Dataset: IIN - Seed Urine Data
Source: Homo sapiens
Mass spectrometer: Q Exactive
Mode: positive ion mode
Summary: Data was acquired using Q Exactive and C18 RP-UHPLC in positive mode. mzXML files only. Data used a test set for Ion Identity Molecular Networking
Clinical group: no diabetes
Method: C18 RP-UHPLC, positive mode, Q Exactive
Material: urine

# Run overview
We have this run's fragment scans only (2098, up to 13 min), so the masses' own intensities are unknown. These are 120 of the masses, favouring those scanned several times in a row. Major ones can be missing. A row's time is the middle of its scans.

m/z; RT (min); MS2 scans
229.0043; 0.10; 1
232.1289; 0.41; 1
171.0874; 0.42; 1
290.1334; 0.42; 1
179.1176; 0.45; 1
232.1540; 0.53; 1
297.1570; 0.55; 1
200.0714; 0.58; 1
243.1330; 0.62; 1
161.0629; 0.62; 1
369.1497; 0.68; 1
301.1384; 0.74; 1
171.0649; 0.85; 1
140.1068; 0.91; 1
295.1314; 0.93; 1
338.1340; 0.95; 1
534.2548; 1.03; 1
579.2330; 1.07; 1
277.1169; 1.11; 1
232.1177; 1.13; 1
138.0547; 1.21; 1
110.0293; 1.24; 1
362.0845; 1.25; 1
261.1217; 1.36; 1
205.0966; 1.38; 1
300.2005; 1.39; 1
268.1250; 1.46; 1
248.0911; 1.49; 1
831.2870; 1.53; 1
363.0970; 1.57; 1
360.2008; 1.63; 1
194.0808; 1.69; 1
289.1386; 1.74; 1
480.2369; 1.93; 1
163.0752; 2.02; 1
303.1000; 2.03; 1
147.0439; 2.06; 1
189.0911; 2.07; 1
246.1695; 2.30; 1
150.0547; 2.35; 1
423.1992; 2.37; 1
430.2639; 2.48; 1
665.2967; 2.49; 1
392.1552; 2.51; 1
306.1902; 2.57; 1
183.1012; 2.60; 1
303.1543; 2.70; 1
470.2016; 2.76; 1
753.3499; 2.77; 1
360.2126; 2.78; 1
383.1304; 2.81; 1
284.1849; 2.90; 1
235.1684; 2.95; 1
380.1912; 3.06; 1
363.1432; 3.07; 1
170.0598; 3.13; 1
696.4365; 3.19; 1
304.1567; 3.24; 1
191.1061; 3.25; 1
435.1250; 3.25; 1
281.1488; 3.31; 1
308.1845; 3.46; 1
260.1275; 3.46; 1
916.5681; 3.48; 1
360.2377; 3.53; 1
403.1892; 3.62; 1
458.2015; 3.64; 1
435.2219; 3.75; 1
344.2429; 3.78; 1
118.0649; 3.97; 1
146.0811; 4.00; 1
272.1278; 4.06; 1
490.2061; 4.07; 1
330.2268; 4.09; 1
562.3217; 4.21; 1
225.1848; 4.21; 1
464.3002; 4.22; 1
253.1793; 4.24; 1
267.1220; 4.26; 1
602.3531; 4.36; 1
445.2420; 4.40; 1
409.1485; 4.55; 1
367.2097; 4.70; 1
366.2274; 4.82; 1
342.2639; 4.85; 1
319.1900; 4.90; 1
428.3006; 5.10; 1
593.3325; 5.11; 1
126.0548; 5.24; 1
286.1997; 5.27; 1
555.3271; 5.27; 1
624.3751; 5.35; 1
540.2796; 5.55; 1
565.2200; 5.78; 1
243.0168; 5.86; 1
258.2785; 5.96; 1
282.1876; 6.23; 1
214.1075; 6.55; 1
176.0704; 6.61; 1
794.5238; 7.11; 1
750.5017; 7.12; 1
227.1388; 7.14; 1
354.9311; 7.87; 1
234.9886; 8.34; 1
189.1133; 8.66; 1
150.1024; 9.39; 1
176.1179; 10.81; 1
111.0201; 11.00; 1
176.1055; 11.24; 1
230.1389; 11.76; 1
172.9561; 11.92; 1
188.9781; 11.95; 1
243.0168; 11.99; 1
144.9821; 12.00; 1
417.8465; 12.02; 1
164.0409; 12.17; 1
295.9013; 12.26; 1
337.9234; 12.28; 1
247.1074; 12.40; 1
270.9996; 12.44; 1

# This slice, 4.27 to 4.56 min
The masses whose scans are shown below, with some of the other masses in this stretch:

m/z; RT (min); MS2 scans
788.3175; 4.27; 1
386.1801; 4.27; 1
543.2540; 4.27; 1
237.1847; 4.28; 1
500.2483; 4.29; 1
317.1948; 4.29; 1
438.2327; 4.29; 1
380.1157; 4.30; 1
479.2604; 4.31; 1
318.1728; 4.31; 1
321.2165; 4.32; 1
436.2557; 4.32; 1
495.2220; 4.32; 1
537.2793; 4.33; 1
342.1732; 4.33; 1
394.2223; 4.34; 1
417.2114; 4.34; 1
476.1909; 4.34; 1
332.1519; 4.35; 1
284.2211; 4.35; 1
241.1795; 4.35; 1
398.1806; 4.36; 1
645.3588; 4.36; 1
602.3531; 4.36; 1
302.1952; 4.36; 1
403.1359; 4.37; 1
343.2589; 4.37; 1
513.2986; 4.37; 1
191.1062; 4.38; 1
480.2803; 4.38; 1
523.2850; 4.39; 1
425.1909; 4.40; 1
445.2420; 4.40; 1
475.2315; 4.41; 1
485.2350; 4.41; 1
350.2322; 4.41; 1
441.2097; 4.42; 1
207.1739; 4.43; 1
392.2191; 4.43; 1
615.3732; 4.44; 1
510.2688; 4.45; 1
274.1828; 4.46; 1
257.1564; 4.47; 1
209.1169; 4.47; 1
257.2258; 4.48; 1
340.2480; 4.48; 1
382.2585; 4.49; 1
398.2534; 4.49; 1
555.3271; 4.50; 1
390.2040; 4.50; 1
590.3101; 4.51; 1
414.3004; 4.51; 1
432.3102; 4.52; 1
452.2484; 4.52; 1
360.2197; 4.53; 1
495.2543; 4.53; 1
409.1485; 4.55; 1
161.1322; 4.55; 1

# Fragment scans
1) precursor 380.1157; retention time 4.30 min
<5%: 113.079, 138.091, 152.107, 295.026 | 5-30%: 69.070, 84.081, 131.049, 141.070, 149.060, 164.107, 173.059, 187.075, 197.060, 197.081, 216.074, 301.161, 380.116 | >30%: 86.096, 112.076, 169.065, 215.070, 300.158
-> Likely formula C18H21NO6S ([M+H]+, ion C18H22NO6S+). (p = 0.72).
Peak assignments:
- 69.070 C5H9+
- 84.081 C5H10N+
- 86.096 C5H12N+
- 112.076 C6H10NO+
- 131.049 C9H7O+
- 141.070 C11H9+
- 149.060 C9H9O2+
- 152.107 C9H14NO+
- 164.107 C10H14NO+
- 169.065 C12H9O+
- 173.059 C11H9O2+
- 187.075 C12H11O2+ (loss of C6H11NO4S)
- 197.060 C13H9O2+ (loss of C5H13NO4S)
- 197.081 C10H13O4+ (loss of C8H9NO2S)
- 215.070 C13H11O3+ (loss of C5H11NO3S)
- 295.026 C13H11O6S+ (loss of C5H11N)
- 300.158 C18H22NO3+ (loss of SO3)
- 380.116 C18H22NO6S+ precursor
Possible structures for C18H21NO6S [M+H]+ (probability):
- O=C(C=CC=CC=Cc1ccc(OS(=O)(=O)O)c(O)c1)N1CCCCC1 (in silico), p=0.05
- O=C(C=CC=CC=Cc1ccc(O)c(OS(=O)(=O)O)c1)N1CCCCC1 (in silico), p=0.05
- something else, p=0.90

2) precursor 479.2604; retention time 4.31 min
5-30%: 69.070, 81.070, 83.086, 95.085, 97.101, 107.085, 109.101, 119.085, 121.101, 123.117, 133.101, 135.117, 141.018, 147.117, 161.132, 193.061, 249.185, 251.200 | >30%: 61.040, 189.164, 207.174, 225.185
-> Ion formula probably C26H39O8+. This scan alone may not settle the call. (p = 0.78).
Peak assignments:
- 69.070 C5H9+
- 81.070 C6H9+
- 83.086 C6H11+
- 95.085 C7H11+
- 97.101 C7H13+
- 107.085 C8H11+
- 109.101 C8H13+
- 119.085 C9H11+
- 121.101 C9H13+
- 123.117 C9H15+
- 133.101 C10H13+
- 135.117 C10H15+
- 141.018 C6H5O4+
- 147.117 C11H15+
- 161.132 C12H17+
- 189.164 C14H21+
- 207.174 C14H23O+
- 225.185 C14H25O2+
- 249.185 C16H25O2+
- 251.200 C16H27O2+

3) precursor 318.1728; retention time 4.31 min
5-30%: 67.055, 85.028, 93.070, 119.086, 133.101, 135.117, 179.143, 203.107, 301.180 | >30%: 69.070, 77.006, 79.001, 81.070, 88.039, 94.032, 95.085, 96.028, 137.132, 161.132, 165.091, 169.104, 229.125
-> Ion formula probably C15H28NO4S+. (p = 0.81).
Peak assignments:
- 67.055 C5H7+
- 69.070 C5H9+
- 77.006 C2H5OS+
- 81.070 C6H9+
- 85.028 C4H5O2+
- 88.039 C3H6NO2+
- 93.070 C7H9+
- 94.032 C2H8NOS+
- 95.085 C7H11+
- 119.086 C9H11+
- 133.101 C10H13+
- 135.117 C10H15+ (loss of C5H13NO4S)
- 137.132 C10H17+ (loss of C5H11NO4S)
- 161.132 C12H17+
- 165.091 C10H13O2+
- 169.104 C10H17S+ (loss of C5H11NO4)
- 179.143 C12H19O+ (loss of C3H9NO3S)
- 203.107 C13H15O2+
- 229.125 C12H21O2S+ (loss of C3H7NO2)

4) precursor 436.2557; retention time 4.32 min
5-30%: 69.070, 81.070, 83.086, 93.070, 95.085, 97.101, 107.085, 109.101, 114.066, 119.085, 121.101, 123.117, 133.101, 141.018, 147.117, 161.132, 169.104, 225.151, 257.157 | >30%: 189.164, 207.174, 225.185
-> Ion formula probably C20H38NO9+. This scan alone may not settle the call. (p = 0.52).
Peak assignments:
- 69.070 C5H9+
- 81.070 C6H9+
- 83.086 C6H11+
- 93.070 C7H9+
- 95.085 C7H11+
- 97.101 C7H13+
- 107.085 C8H11+
- 109.101 C8H13+
- 119.085 C9H11+
- 121.101 C9H13+
- 123.117 C9H15+
- 133.101 C10H13+
- 141.018 C6H5O4+
- 147.117 C11H15+
- 161.132 C12H17+
- 189.164 C14H21+
- 207.174 C14H23O+
- 225.151 C16H19N+•
- 225.185 C14H25O2+

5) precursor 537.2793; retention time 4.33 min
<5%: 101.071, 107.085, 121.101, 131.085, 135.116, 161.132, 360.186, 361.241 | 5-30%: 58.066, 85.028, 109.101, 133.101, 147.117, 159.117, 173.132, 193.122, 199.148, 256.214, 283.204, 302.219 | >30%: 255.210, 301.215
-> Low-mass fragments fit 173.132 C13H17+, 159.117 C12H15+, 147.117 C11H15+, 133.101 C10H13+, 109.101 C8H13+, 85.028 C4H5O2+, 58.066 C3H8N+. Candidate ion formulas, none certain: C27H41N2O9+, score 0.31.

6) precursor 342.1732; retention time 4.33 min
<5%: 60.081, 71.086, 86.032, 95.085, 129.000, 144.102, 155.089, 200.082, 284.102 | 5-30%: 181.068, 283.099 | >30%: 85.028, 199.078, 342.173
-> Ion formula probably C17H28NO4S+. This scan alone may not settle the call. (p = 0.89).
Peak assignments:
- 60.081 C3H10N+
- 85.028 C4H5O2+
- 181.068 C10H13OS+ (loss of C7H15NO3)
- 199.078 C10H15O2S+ (loss of C7H13NO2)
- 283.099 C14H19O4S+ (loss of C3H9N)
- 342.173 C17H28NO4S+ precursor

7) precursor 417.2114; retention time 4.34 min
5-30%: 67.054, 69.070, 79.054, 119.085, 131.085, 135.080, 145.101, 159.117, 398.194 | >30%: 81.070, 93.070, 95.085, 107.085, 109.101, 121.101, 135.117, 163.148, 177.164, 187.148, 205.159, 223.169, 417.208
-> Ion formula probably C20H33O9+. (p = 0.63).
Peak assignments:
- 67.054 C5H7+
- 69.070 C5H9+
- 79.054 C6H7+
- 81.070 C6H9+
- 93.070 C7H9+
- 95.085 C7H11+
- 107.085 C8H11+
- 109.101 C8H13+
- 119.085 C9H11+
- 121.101 C9H13+
- 131.085 C10H11+
- 135.080 C9H11O+
- 135.117 C10H15+
- 145.101 C11H13+
- 159.117 C12H15+
- 163.148 C12H19+
- 177.164 C13H21+
- 187.148 C14H19+
- 205.159 C14H21O+
- 223.169 C14H23O2+ (loss of C6H10O7)
- 398.194 C20H30O8+•
- 417.208 C20H33O9+ precursor

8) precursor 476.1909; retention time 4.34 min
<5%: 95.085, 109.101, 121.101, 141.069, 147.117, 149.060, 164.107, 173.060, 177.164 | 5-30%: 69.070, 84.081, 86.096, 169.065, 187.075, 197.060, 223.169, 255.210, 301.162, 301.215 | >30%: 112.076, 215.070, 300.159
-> Likely formula C24H29NO9 ([M+H]+, ion C24H30NO9+). (p = 0.83).
Peak assignments:
- 69.070 C5H9+
- 84.081 C5H10N+
- 86.096 C5H12N+
- 112.076 C6H10NO+
- 169.065 C12H9O+
- 173.060 C11H9O2+
- 187.075 C12H11O2+
- 197.060 C13H9O2+
- 215.070 C13H11O3+
- 223.169 C14H23O2+
- 255.210 C19H27+
- 300.159 C18H22NO3+ (loss of C6H8O6)

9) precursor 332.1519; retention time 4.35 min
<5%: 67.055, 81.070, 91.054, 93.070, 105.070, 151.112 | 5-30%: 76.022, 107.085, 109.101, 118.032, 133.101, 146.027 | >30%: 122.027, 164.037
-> Likely formula C15H25NO5S ([M+H]+, ion C15H26NO5S+). (p = 0.90). Likely class: Carboxylic acids and derivatives.
Peak assignments:
- 76.022 C2H6NS+
- 81.070 C6H9+
- 107.085 C8H11+
- 109.101 C8H13+
- 118.032 C4H8NOS+
- 122.027 C3H8NO2S+
- 133.101 C10H13+ (loss of C5H13NO5S)
- 146.027 C5H8NO2S+ (loss of C10H18O3)
- 164.037 C5H10NO3S+ (loss of C10H16O2)

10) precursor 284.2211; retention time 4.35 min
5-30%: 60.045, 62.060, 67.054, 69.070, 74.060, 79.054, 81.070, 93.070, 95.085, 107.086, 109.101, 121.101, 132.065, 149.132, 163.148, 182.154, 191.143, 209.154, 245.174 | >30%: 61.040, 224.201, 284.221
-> Ion formula probably C16H30NO3+. Another ion of the same compound would help confirm this. (p = 0.59).
Peak assignments:
- 60.045 C2H6NO+
- 62.060 C2H8NO+
- 67.054 C5H7+
- 69.070 C5H9+
- 74.060 C3H8NO+
- 79.054 C6H7+
- 81.070 C6H9+
- 93.070 C7H9+ (loss of C9H21NO3)
- 95.085 C7H11+ (loss of C9H19NO3)
- 107.086 C8H11+ (loss of C8H19NO3)
- 109.101 C8H13+ (loss of C8H17NO3)
- 121.101 C9H13+ (loss of C7H17NO3)
- 132.065 C5H10NO3+ (loss of C11H20)
- 149.132 C11H17+ (loss of C5H13NO3)
- 163.148 C12H19+ (loss of C4H11NO3)
- 182.154 C11H20NO+ (loss of C5H10O2)
- 191.143 C13H19O+
- 209.154 C13H21O2+ (loss of C3H9NO)
- 224.201 C14H26NO+ (loss of C2H4O2)
- 284.221 C16H30NO3+ precursor

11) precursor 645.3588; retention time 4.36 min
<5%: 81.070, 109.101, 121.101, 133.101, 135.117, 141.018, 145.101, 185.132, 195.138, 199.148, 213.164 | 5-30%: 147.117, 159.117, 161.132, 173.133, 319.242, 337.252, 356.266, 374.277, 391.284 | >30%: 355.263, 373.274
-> Low-mass fragments fit 173.133 C13H17+, 161.132 C12H17+, 159.117 C12H15+, 147.117 C11H15+. Candidate ion formulas, none certain: C31H53N2O12+, score 0.14.

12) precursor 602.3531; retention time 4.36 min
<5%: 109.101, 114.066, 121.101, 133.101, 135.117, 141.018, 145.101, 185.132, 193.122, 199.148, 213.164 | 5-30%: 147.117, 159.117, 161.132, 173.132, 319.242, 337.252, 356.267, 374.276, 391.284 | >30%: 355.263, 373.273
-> Composition C30H52NO11+; not identified further.

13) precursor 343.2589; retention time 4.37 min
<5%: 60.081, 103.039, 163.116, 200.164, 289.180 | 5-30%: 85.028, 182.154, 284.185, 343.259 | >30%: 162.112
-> Ion formula probably C18H35N2O4+. (p = 0.51).
Peak assignments:
- 85.028 C4H5O2+
- 162.112 C7H16NO3+ (loss of C11H19NO)
- 182.154 C11H20NO+ (loss of C7H15NO3)
- 200.164 C11H22NO2+ (loss of C7H13NO2)
- 284.185 C15H26NO4+ (loss of C3H9N)
- 343.259 C18H35N2O4+ precursor

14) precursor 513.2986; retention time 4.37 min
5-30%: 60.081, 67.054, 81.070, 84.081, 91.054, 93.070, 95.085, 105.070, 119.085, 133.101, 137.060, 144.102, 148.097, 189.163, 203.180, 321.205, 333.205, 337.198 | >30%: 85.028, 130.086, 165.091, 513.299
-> Low-mass fragments fit 148.097 C6H14NO3+, 144.102 C7H14NO2+, 133.101 C10H13+, 130.086 C6H12NO2+, 119.085 C9H11+, 105.070 C8H9+, 95.085 C7H11+, 93.070 C7H9+, 91.054 C7H7+, 85.028 C4H5O2+, 84.081 C5H10N+, 81.070 C6H9+, 67.054 C5H7+, 60.081 C3H10N+. Often a marker: 85.028 (the acylcarnitine marker); isomers are possible. Candidate ion formulas, none certain: C26H45N2O6S+, score 0.49.

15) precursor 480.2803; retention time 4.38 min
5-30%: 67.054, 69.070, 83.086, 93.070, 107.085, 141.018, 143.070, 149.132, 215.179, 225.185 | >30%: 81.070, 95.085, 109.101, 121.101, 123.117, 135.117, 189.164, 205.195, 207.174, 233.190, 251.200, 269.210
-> Likely formula C22H38O10 ([M+NH4]+, ion C22H42NO10+). (p = 0.73).
Peak assignments:
- 67.054 C5H7+
- 69.070 C5H9+
- 81.070 C6H9+
- 83.086 C6H11+
- 93.070 C7H9+
- 95.085 C7H11+
- 107.085 C8H11+
- 109.101 C8H13+
- 121.101 C9H13+
- 123.117 C9H15+
- 135.117 C10H15+
- 141.018 C6H5O4+
- 143.070 C7H11O3+
- 149.132 C11H17+
- 189.164 C14H21+
- 205.195 C15H25+
- 207.174 C14H23O+
- 215.179 C16H23+
- 225.185 C14H25O2+
- 233.190 C16H25O+
- 251.200 C16H27O2+
- 269.210 C16H29O3+

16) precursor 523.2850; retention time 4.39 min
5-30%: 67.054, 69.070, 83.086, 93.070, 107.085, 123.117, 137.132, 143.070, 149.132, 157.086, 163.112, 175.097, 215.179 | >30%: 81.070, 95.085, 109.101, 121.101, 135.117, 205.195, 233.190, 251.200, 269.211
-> Likely formula C23H39NO11 ([M+NH4]+, ion C23H43N2O11+). (p = 0.77).
Peak assignments:
- 67.054 C5H7+
- 69.070 C5H9+
- 81.070 C6H9+
- 83.086 C6H11+
- 93.070 C7H9+
- 95.085 C7H11+
- 107.085 C8H11+
- 109.101 C8H13+
- 121.101 C9H13+
- 123.117 C9H15+
- 135.117 C10H15+
- 137.132 C10H17+
- 143.070 C7H11O3+
- 149.132 C11H17+
- 157.086 C8H13O3+
- 163.112 C11H15O+
- 175.097 C8H15O4+
- 205.195 C15H25+
- 215.179 C16H23+
- 233.190 C16H25O+
- 251.200 C16H27O2+
- 269.211 C16H29O3+

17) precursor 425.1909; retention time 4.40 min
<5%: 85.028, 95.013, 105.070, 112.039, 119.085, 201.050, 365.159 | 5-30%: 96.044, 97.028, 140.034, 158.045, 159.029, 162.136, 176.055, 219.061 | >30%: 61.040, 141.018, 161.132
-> Candidate ion formulas, none certain: C20H29N2O8+, score 0.60. Top candidate: [M+H]+ of C20H28N2O8. Under C20H29N2O8+: fragments: 219.061 C7H11N2O6+, 176.055 C6H10NO5+, 161.132 C12H17+, 159.029 C6H7O5+, 158.045 C6H8NO4+, 141.018 C6H5O4+, 140.034 C6H6NO3+, 97.028 C5H5O2+, 96.044 C5H6NO+.

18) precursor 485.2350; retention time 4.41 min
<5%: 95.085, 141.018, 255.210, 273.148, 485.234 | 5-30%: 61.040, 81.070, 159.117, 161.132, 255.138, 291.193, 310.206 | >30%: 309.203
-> Elutes with scan 15, and together they fit one molecule, C22H38O10, as [M+NH4]+ there and [M+Na]+ here. The ion is then C22H38NaO10+.
Peak assignments:
- 81.070 C6H9+
- 141.018 C6H5O4+
- 159.117 C12H15+
- 161.132 C12H17+
- 255.138 C17H19O2+
- 291.193 C16H28NaO3+ (loss of C6H10O7)
- 309.203 C16H30NaO4+ (loss of C6H8O6)
- 485.234 C22H38NaO10+ precursor

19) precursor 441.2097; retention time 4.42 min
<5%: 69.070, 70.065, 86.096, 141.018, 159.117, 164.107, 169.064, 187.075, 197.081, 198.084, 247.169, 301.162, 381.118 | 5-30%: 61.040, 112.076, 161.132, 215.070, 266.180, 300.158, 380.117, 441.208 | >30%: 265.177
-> Likely formula C20H34O9 ([M+Na]+, ion C20H34NaO9+). This scan alone may not settle the call. (p = 0.86).
Peak assignments:
- 69.070 C5H9+
- 161.132 C12H17+
- 169.064 C12H9O+
- 197.081 C10H13O4+
- 215.070 C13H11O3+
- 265.177 C14H26NaO3+ (loss of C6H8O6)
- 441.208 C20H34NaO9+ precursor

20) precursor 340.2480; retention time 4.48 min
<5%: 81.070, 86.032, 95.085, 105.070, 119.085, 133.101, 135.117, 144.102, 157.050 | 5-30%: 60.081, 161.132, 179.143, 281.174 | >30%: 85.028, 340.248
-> Level 3: CAR 12:2 | C19H33NO4 | [M+H]+.
Peak assignments:
- 60.081 C3H10N+
- 85.028 C4H5O2+
- 133.101 C10H13+
- 161.132 C12H17+ (loss of C7H17NO4)
- 179.143 C12H19O+ (loss of C7H15NO3)
- 281.174 C16H25O4+ (loss of C3H9N)
- 340.248 C19H34NO4+ precursor

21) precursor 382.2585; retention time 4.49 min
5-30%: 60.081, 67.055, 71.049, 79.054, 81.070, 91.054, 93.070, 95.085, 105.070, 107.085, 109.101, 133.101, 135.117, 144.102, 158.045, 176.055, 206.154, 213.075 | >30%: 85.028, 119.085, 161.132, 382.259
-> Likely formula C21H35NO5 ([M+H]+, ion C21H36NO5+). (p = 0.70).
Peak assignments:
- 60.081 C3H10N+
- 67.055 C5H7+
- 71.049 C4H7O+
- 79.054 C6H7+
- 81.070 C6H9+
- 85.028 C4H5O2+
- 91.054 C7H7+
- 93.070 C7H9+
- 95.085 C7H11+
- 105.070 C8H9+
- 107.085 C8H11+
- 109.101 C8H13+
- 119.085 C9H11+
- 133.101 C10H13+
- 135.117 C10H15+
- 144.102 C7H14NO2+
- 158.045 C6H8NO4+
- 161.132 C12H17+
- 176.055 C6H10NO5+
- 206.154 C13H20NO+ (loss of C8H16O4)
- 213.075 C10H13O5+ (loss of C11H23N)
- 382.259 C21H36NO5+ precursor

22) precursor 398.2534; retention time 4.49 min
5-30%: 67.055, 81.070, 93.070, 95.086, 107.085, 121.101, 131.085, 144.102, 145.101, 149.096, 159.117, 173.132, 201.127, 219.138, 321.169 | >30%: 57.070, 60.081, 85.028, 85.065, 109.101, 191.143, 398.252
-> [M+H]+ of CAR 14:3;O2, C21H35NO6 (rule-based lipid annotation).
Peak assignments:
- 57.070 C4H9+
- 60.081 C3H10N+
- 67.055 C5H7+
- 81.070 C6H9+
- 85.028 C4H5O2+
- 85.065 C5H9O+
- 93.070 C7H9+
- 95.086 C7H11+
- 107.085 C8H11+
- 109.101 C8H13+
- 121.101 C9H13+
- 131.085 C10H11+
- 144.102 C7H14NO2+
- 145.101 C11H13+
- 149.096 C10H13O+
- 159.117 C12H15+
- 173.132 C13H17+
- 191.143 C13H19O+
- 201.127 C14H17O+
- 219.138 C14H19O2+ (loss of C7H17NO4)
- 321.169 C18H25O5+
- 398.252 C21H36NO6+ precursor

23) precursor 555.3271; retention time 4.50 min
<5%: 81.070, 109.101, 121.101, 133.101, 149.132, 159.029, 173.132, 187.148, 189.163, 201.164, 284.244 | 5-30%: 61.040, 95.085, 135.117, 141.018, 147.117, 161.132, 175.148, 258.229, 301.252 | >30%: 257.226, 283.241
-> Candidate ion formulas, none certain: C28H47N2O9+, score 0.55. Under C28H47N2O9+: fragments: 301.252 C21H33O+, 283.241 C21H31+, 257.226 C19H29+, 201.164 C15H21+, 175.148 C13H19+, 161.132 C12H17+, 149.132 C11H17+, 147.117 C11H15+, 141.018 C6H5O4+, 135.117 C10H15+, 95.085 C7H11+.

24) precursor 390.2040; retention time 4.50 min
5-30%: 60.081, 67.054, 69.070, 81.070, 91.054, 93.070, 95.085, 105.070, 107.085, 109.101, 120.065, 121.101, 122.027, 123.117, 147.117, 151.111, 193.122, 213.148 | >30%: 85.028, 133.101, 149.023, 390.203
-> Low-mass fragments fit 147.117 C11H15+, 133.101 C10H13+, 123.117 C9H15+, 121.101 C9H13+, 120.065 C4H10NO3+, 109.101 C8H13+, 107.085 C8H11+, 105.070 C8H9+, 95.085 C7H11+, 93.070 C7H9+, 91.054 C7H7+, 85.028 C4H5O2+, 81.070 C6H9+, 69.070 C5H9+, 67.054 C5H7+, 60.081 C3H10N+. Often a marker: 85.028 (the acylcarnitine marker); isomers are possible. Candidate ion formulas, none certain: C25H28NO3+, score 0.17; C17H32N3O5S+, score 0.08.

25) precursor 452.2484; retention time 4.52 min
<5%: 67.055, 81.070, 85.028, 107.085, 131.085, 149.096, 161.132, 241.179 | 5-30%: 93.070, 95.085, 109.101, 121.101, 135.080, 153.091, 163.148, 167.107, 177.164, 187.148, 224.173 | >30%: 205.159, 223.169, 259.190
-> Likely formula C20H34O10 ([M+NH4]+, ion C20H38NO10+). (p = 0.99). Likely class: Fatty Acyls.
Peak assignments:
- 81.070 C6H9+
- 93.070 C7H9+
- 95.085 C7H11+
- 107.085 C8H11+
- 109.101 C8H13+
- 121.101 C9H13+
- 135.080 C9H11O+
- 149.096 C10H13O+
- 153.091 C9H13O2+
- 163.148 C12H19+
- 167.107 C10H15O2+
- 177.164 C13H21+
- 187.148 C14H19+
- 205.159 C14H21O+
- 223.169 C14H23O2+
- 259.190 C14H27O4+ (loss of C6H11NO6)

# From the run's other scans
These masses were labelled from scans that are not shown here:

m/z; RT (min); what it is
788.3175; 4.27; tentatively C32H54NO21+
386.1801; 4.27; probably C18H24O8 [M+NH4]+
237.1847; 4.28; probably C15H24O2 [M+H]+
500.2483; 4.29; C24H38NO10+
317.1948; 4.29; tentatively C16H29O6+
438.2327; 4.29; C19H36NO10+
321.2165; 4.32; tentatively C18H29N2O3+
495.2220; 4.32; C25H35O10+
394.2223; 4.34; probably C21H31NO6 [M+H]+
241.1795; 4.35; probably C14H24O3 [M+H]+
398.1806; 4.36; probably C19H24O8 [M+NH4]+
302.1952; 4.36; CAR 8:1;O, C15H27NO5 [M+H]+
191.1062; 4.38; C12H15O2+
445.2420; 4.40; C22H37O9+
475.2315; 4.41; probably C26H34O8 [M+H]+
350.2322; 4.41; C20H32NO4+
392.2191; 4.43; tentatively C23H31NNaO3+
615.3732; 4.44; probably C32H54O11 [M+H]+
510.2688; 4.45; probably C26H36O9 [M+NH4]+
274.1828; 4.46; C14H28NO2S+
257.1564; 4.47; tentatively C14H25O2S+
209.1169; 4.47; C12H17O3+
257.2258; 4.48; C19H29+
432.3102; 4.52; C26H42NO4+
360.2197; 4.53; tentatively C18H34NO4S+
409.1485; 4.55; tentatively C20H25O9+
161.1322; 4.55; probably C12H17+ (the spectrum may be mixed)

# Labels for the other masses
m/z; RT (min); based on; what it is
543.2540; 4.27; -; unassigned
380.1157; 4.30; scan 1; probably C18H21NO6S [M+H]+
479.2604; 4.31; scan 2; tentatively C26H39O8+
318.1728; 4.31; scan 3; tentatively C15H28NO4S+
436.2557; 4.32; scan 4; tentatively C20H38NO9+
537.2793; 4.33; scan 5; unassigned
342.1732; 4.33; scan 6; tentatively C17H28NO4S+
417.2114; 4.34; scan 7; tentatively C20H33O9+
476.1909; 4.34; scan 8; probably C24H29NO9 [M+H]+
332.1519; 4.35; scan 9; probably C15H25NO5S [M+H]+
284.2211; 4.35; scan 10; tentatively C16H30NO3+
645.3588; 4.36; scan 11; unassigned
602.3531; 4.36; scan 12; probably C30H52NO11+
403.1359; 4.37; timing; probably [M+Na]+ of the molecule that gives 398.1806 (C19H24O8)
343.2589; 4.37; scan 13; tentatively C18H35N2O4+
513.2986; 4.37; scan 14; unassigned
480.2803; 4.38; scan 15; probably C22H38O10 [M+NH4]+
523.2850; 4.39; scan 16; probably C23H39NO11 [M+NH4]+
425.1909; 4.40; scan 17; unassigned
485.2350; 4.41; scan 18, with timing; probably [M+Na]+ of the molecule that gives 480.2803 (C22H38O10)
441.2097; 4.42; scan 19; probably C20H34O9 [M+Na]+
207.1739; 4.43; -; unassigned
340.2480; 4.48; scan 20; CAR 12:2, C19H33NO4 [M+H]+
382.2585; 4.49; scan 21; probably C21H35NO5 [M+H]+
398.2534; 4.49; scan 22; CAR 14:3;O2, C21H35NO6 [M+H]+
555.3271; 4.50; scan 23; unassigned
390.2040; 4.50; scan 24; unassigned
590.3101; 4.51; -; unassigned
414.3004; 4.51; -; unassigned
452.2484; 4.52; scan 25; probably C20H34O10 [M+NH4]+
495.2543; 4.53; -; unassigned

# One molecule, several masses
- At 4.36 min, 2 masses probably come from one molecule, C19H24O8: 398.1806 [M+NH4]+ and 403.1359 [M+Na]+.
- At 4.38 min, 2 masses probably come from one molecule, C22H38O10: 480.2803 [M+NH4]+ and 485.2350 [M+Na]+.